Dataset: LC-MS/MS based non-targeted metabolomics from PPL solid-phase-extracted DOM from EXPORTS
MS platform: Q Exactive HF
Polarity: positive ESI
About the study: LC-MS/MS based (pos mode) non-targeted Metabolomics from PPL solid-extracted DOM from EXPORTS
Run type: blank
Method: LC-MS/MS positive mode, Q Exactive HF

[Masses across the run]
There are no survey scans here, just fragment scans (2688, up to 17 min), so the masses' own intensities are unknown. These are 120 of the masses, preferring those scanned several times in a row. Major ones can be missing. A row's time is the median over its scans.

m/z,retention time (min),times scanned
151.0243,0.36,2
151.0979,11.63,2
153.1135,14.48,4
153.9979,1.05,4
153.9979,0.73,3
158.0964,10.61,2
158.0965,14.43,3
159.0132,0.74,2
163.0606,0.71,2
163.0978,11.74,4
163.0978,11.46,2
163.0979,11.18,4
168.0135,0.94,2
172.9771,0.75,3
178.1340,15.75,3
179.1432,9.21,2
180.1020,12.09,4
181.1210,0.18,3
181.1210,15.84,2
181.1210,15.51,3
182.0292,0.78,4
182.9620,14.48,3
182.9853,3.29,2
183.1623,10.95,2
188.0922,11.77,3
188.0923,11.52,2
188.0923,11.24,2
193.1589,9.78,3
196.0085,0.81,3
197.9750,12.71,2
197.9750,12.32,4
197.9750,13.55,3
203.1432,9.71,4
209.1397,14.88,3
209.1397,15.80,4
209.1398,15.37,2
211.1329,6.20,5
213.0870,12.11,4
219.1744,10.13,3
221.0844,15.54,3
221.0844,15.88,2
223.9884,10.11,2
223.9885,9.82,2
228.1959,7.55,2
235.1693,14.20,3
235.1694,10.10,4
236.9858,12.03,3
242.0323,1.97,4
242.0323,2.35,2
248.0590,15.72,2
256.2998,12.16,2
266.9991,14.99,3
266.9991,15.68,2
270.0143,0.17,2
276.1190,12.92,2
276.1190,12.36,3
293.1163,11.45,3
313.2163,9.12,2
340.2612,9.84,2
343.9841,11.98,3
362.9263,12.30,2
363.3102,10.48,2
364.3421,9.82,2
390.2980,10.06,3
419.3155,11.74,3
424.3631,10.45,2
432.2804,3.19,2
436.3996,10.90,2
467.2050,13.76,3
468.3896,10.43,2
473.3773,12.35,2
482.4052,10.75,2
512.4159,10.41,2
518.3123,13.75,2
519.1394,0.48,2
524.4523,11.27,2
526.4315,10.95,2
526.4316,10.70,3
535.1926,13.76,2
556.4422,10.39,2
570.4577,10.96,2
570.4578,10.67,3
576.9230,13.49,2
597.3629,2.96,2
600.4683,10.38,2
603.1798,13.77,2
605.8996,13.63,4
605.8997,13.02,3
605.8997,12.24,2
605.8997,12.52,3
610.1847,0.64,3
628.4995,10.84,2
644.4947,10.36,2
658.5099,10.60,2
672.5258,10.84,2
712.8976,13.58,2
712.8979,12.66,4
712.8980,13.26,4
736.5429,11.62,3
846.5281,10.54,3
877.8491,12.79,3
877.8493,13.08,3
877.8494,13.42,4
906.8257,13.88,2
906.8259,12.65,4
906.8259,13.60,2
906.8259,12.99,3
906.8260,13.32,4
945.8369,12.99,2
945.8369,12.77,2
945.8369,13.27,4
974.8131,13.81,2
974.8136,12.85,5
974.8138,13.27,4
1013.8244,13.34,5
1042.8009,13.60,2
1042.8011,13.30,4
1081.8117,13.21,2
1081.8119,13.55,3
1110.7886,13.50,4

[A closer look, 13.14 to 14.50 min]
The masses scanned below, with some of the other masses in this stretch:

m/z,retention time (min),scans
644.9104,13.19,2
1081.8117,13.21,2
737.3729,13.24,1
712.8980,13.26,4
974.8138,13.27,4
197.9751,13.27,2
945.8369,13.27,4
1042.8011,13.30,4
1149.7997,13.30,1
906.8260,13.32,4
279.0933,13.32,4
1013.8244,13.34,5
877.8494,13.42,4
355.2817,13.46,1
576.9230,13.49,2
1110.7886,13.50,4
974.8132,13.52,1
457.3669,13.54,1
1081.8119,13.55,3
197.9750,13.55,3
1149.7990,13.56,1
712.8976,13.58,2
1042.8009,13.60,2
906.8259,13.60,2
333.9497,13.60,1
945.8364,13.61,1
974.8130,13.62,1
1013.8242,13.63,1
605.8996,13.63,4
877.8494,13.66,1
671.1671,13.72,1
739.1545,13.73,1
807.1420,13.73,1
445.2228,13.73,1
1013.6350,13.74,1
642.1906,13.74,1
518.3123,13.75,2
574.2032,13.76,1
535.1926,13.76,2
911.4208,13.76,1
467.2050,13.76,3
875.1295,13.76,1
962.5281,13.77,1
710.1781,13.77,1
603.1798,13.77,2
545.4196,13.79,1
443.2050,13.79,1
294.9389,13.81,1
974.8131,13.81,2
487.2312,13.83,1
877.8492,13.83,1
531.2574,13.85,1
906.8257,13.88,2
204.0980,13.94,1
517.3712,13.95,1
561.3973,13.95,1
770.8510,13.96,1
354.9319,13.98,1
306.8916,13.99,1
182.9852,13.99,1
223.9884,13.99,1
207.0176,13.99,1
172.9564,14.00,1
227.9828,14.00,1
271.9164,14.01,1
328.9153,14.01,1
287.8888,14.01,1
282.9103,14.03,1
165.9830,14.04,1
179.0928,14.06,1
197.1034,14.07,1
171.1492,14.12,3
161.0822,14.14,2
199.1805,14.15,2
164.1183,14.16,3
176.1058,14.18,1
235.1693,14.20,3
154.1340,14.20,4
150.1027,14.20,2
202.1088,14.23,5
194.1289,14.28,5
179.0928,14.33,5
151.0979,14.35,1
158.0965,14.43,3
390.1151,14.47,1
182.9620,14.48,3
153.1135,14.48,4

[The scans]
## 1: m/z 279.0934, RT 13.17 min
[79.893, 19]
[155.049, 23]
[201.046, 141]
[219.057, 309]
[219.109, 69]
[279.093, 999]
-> Neutral losses: C6H6 to 201.046. Triphenylphosphine oxide, O=P(c1ccccc1)(c1ccccc1)c1ccccc1; C18H15OP, [M+H]+. No standard was run.

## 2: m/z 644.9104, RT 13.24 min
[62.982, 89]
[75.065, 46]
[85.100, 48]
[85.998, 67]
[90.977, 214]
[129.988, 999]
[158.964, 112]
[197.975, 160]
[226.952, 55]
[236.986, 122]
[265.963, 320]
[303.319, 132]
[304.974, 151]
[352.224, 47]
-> Likely inorganic or metal-containing ion. Confidence 0.80.

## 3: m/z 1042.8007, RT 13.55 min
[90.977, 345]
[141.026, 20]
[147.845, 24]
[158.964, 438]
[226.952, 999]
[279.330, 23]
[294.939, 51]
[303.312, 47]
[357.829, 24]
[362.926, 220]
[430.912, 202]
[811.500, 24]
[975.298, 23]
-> Likely salt cluster ion. Confidence 0.90.

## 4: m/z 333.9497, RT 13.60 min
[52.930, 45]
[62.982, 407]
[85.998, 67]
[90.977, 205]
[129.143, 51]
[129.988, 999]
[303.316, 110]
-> Likely inorganic or metal-containing ion. Confidence 0.80.

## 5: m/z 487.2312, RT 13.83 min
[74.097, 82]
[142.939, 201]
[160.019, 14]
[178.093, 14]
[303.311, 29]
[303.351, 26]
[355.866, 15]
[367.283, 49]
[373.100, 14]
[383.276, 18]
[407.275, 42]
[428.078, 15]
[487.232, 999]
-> Neutral losses: SO3 to 407.275.

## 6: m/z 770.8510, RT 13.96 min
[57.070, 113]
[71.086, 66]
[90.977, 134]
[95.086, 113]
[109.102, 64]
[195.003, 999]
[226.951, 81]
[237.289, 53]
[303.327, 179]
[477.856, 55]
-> Not annotated.

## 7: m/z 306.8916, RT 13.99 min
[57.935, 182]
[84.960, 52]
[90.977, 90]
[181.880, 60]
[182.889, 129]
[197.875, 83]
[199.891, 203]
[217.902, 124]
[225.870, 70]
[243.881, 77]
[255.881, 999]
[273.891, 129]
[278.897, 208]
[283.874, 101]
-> Likely inorganic or metal-containing ion. Confidence 0.80.

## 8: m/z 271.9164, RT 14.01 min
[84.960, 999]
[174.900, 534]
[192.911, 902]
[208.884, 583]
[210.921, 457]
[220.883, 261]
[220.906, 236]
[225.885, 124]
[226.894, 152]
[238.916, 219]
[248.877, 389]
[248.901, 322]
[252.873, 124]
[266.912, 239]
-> Likely inorganic or metal-containing ion. Confidence 0.80.

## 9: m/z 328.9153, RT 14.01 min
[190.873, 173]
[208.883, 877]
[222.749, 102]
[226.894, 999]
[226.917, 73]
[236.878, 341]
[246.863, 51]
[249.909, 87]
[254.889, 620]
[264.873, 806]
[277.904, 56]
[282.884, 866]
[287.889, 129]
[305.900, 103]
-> Likely inorganic or metal-containing ion. Confidence 0.80.

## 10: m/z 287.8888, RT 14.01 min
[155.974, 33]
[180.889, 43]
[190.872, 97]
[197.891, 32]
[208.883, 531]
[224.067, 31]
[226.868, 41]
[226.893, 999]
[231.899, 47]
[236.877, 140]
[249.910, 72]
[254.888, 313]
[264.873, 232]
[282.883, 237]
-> Likely inorganic or metal-containing ion. Confidence 0.80.

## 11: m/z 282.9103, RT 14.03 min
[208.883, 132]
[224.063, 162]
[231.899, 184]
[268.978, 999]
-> Likely inorganic or metal-containing ion. Confidence 0.65.

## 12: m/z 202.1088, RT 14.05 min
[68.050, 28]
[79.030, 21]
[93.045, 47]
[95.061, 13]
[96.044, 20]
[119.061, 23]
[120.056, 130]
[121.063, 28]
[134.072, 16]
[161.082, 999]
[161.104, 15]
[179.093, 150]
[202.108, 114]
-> The ion is C10H12N5+. Confidence 0.99.

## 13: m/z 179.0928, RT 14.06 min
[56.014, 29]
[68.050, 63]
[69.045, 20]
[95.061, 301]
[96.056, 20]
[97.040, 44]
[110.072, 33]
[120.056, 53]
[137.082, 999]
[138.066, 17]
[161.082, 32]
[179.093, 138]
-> The ion is C8H11N4O+. Confidence 1.00.

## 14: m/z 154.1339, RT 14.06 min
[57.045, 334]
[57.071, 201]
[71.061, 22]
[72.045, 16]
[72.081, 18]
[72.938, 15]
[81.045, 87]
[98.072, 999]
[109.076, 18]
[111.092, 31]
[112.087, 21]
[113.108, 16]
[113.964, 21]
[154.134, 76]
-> C8H16N3+; most likely C8H15N3 as [M+H]+. No structure assigned. Confidence 0.95.

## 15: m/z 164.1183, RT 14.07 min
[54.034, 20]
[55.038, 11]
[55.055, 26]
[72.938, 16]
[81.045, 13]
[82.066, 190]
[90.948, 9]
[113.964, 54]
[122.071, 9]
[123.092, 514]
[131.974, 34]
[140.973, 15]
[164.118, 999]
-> The ion is C9H14N3+. Confidence 1.00.

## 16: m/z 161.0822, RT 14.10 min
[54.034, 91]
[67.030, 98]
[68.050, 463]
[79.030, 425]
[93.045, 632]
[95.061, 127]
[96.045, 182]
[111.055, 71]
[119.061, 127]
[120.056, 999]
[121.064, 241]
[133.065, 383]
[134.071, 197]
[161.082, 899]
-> The ion is C8H9N4+. Confidence 1.00.

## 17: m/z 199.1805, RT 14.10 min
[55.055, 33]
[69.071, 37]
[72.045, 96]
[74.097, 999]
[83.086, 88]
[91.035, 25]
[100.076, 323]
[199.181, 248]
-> C11H23N2O+; most likely C11H22N2O as [M+H]+. No structure assigned. Confidence 0.96. Class: Organic carbonic acids and derivatives.
Chance of each structure for C11H22N2O [M+H]+:
  3-cyclohexyl-1,1-diethylurea, CCN(CC)C(=O)NC1CCCCC1, p=0.20
  none of these, p=0.80

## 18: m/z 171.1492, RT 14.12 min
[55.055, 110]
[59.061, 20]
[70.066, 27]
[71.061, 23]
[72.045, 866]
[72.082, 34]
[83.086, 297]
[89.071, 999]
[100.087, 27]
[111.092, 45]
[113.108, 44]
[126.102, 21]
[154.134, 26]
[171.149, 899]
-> C9H19N2O+; most likely C9H18N2O as [M+H]+. No structure assigned. Confidence 0.90.
Chance of each structure for C9H18N2O [M+H]+:
  3-Cyclohexyl-1,1-dimethylurea, CN(C)C(=O)NC1CCCCC1, p=0.14
  none of these, p=0.86

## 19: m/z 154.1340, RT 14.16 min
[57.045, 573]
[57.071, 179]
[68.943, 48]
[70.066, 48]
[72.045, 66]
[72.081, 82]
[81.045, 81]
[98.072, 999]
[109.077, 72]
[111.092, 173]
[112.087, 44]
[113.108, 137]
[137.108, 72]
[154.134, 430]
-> The ion is C8H16N3+. Confidence 0.99.

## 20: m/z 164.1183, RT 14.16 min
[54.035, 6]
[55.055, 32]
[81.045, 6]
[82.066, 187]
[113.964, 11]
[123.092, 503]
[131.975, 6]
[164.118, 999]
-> The ion is C9H14N3+. Confidence 1.00.

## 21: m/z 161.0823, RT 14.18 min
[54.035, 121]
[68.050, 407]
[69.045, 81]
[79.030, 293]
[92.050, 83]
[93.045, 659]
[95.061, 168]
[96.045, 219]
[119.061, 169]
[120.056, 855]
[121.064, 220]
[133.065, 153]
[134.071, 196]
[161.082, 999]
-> The ion is C8H9N4+. Confidence 1.00.

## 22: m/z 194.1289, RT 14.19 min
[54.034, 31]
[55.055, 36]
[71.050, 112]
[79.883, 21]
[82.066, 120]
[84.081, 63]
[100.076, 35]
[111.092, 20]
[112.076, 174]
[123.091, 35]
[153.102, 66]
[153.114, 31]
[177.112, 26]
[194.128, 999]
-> The ion is C10H16N3O+. Confidence 0.99.

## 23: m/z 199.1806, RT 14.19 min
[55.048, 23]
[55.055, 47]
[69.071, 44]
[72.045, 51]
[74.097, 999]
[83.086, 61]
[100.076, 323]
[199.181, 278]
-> C11H23N2O+; most likely C11H22N2O as [M+H]+. No structure assigned. Confidence 0.96. Class: Organic carbonic acids and derivatives.
Chance of each structure for C11H22N2O [M+H]+:
  3-cyclohexyl-1,1-diethylurea, CCN(CC)C(=O)NC1CCCCC1, p=0.20
  none of these, p=0.80

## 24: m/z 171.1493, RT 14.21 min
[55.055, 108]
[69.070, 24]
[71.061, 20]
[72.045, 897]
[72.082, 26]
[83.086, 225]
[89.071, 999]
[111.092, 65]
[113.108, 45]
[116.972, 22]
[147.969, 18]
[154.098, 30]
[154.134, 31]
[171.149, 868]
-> C9H19N2O+; most likely C9H18N2O as [M+H]+. No structure assigned. Confidence 0.90.
Chance of each structure for C9H18N2O [M+H]+:
  3-Cyclohexyl-1,1-dimethylurea, CN(C)C(=O)NC1CCCCC1, p=0.14
  none of these, p=0.86

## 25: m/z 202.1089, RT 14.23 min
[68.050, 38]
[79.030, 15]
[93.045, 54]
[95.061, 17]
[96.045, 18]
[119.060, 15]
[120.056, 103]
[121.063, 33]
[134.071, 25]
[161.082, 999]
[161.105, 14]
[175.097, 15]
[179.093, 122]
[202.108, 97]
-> The ion is C10H12N5+. Confidence 0.99.

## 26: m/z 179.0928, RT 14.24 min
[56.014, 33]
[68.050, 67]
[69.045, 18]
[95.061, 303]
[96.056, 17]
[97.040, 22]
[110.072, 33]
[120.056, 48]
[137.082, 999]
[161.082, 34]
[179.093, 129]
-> The ion is C8H11N4O+. Confidence 1.00.

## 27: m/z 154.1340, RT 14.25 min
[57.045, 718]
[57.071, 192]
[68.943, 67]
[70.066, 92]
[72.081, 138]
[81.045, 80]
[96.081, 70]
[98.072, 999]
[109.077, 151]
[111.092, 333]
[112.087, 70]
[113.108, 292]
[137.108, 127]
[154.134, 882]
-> The ion is C8H16N3+. Confidence 0.99.

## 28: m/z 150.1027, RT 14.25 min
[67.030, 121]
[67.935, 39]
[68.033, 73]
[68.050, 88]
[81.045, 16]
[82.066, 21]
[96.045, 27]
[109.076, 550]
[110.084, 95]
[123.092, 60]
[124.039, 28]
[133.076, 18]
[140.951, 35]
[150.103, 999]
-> The ion is C8H12N3+. Confidence 0.99.

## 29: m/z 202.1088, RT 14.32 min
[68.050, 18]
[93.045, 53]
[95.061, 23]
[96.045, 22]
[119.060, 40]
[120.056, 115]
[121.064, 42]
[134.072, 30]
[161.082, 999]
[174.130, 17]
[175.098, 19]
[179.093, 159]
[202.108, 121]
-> The ion is C10H12N5+. Confidence 0.99.

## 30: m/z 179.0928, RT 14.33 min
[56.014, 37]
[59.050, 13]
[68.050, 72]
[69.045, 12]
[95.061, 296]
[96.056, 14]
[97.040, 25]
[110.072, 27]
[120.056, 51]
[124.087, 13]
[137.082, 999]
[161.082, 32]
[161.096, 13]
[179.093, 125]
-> The ion is C8H11N4O+. Confidence 1.00.

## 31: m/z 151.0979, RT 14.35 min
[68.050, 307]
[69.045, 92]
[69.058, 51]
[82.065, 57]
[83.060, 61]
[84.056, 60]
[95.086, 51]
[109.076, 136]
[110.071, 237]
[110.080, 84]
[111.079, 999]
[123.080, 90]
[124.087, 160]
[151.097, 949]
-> The ion is C7H11N4+. Confidence 0.99.

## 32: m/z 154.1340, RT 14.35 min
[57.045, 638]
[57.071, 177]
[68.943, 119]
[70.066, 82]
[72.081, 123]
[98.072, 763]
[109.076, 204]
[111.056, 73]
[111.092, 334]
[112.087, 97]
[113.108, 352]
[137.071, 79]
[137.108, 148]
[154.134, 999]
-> The ion is C8H16N3+. Confidence 0.99.

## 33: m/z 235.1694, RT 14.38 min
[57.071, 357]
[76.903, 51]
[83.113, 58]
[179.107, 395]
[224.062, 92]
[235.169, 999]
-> C15H23O2+; most likely C15H22O2 as [M+H]+. No structure assigned. Confidence 0.92.
Chance of each structure for C15H22O2 [M+H]+:
  3,5-Ditert-butyl-4-hydroxybenzaldehyde, CC(C)(C)c1cc(C=O)cc(C(C)(C)C)c1O, p=0.34
  3,5-Di-tert-butylsalicylaldehyde, CC(C)(C)c1cc(C=O)c(O)c(C(C)(C)C)c1, p=0.05
  none of these, p=0.61

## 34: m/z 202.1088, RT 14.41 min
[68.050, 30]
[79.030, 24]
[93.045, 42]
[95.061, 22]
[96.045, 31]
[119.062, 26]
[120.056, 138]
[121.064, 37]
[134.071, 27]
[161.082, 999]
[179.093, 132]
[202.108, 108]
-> The ion is C10H12N5+. Confidence 0.99.

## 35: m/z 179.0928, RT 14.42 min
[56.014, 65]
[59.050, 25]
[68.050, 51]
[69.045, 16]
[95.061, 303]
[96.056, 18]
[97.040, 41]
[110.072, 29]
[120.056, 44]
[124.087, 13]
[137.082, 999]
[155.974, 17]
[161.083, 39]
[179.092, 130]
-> The ion is C8H11N4O+. Confidence 1.00.

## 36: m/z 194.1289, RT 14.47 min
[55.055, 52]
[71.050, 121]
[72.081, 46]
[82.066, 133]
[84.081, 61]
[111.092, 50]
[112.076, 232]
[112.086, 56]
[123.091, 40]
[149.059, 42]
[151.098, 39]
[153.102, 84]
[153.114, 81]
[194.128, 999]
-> Ranked ion formulas (unconfirmed): C10H16N3O+, score 0.39.

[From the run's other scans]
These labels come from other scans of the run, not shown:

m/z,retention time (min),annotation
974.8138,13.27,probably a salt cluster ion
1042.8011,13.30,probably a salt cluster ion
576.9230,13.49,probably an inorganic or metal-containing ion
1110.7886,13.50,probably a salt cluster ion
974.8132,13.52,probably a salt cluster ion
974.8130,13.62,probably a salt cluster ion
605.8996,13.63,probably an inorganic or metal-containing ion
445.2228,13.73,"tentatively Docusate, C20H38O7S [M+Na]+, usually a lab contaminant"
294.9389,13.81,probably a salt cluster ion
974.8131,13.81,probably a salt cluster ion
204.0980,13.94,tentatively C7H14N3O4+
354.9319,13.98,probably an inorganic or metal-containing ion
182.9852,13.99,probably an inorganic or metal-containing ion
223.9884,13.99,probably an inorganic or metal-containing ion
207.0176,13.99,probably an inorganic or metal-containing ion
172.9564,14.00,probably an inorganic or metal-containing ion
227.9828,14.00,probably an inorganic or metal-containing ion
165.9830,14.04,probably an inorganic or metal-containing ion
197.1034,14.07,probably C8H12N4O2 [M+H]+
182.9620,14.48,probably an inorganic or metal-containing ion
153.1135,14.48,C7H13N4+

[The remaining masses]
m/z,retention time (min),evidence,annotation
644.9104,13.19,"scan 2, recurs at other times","probably an inorganic or metal-containing ion (perhaps background, or a peak's tail)"
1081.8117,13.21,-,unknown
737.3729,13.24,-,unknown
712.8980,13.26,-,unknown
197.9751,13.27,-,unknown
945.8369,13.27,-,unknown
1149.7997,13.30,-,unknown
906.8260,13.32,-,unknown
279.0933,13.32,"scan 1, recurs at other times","likely Triphenylphosphine oxide, C18H15OP [M+H]+, usually a lab contaminant (perhaps background, or a peak's tail)"
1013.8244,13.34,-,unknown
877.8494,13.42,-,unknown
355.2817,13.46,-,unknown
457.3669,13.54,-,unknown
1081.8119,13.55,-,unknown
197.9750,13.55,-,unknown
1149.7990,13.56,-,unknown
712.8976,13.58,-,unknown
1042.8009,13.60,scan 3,probably a salt cluster ion
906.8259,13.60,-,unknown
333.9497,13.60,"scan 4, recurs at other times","probably an inorganic or metal-containing ion (perhaps background, or a peak's tail)"
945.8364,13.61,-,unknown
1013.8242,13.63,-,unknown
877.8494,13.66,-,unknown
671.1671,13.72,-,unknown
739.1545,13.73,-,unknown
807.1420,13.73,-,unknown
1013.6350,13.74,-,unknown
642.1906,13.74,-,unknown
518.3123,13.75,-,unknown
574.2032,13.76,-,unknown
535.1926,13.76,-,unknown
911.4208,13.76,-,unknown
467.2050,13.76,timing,"probably [M+2Na-H]+ of the molecule that gives 445.2228 (tentatively Docusate), usually a lab contaminant"
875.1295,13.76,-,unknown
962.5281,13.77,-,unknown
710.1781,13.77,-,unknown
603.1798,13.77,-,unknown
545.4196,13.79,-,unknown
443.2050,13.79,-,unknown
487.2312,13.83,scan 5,unknown
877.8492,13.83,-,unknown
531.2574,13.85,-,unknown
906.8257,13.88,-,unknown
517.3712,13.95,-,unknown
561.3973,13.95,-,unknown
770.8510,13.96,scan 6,unknown
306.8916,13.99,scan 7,probably an inorganic or metal-containing ion
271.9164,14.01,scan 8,probably an inorganic or metal-containing ion
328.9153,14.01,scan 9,probably an inorganic or metal-containing ion
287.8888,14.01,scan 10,probably an inorganic or metal-containing ion
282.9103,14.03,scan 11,probably an inorganic or metal-containing ion
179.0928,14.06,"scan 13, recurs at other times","C8H11N4O+ (perhaps background, or a peak's tail)"
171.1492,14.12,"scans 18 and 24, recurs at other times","probably C9H18N2O [M+H]+ (perhaps background, or a peak's tail)"
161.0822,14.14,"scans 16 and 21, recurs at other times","C8H9N4+ (perhaps background, or a peak's tail)"
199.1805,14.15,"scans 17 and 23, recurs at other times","probably C11H22N2O [M+H]+ (perhaps background, or a peak's tail)"
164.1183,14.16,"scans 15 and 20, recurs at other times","C9H14N3+ (perhaps background, or a peak's tail)"
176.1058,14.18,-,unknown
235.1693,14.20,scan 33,probably C15H22O2 [M+H]+
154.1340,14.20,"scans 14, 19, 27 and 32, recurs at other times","probably C8H15N3 [M+H]+ (perhaps background, or a peak's tail)"
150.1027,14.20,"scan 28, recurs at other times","C8H12N3+ (perhaps background, or a peak's tail)"
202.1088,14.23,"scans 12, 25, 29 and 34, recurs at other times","C10H12N5+ (perhaps background, or a peak's tail)"
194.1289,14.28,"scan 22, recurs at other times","C10H16N3O+ (perhaps background, or a peak's tail)"
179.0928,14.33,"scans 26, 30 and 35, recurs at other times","C8H11N4O+ (perhaps background, or a peak's tail)"
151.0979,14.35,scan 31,C7H11N4+
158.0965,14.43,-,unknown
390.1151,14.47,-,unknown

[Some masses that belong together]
- At 13.73 min, 2 masses probably come from one molecule, tentatively Docusate (C20H38O7S), usually a lab contaminant: 445.2228 [M+Na]+ and 467.2050 [M+2Na-H]+.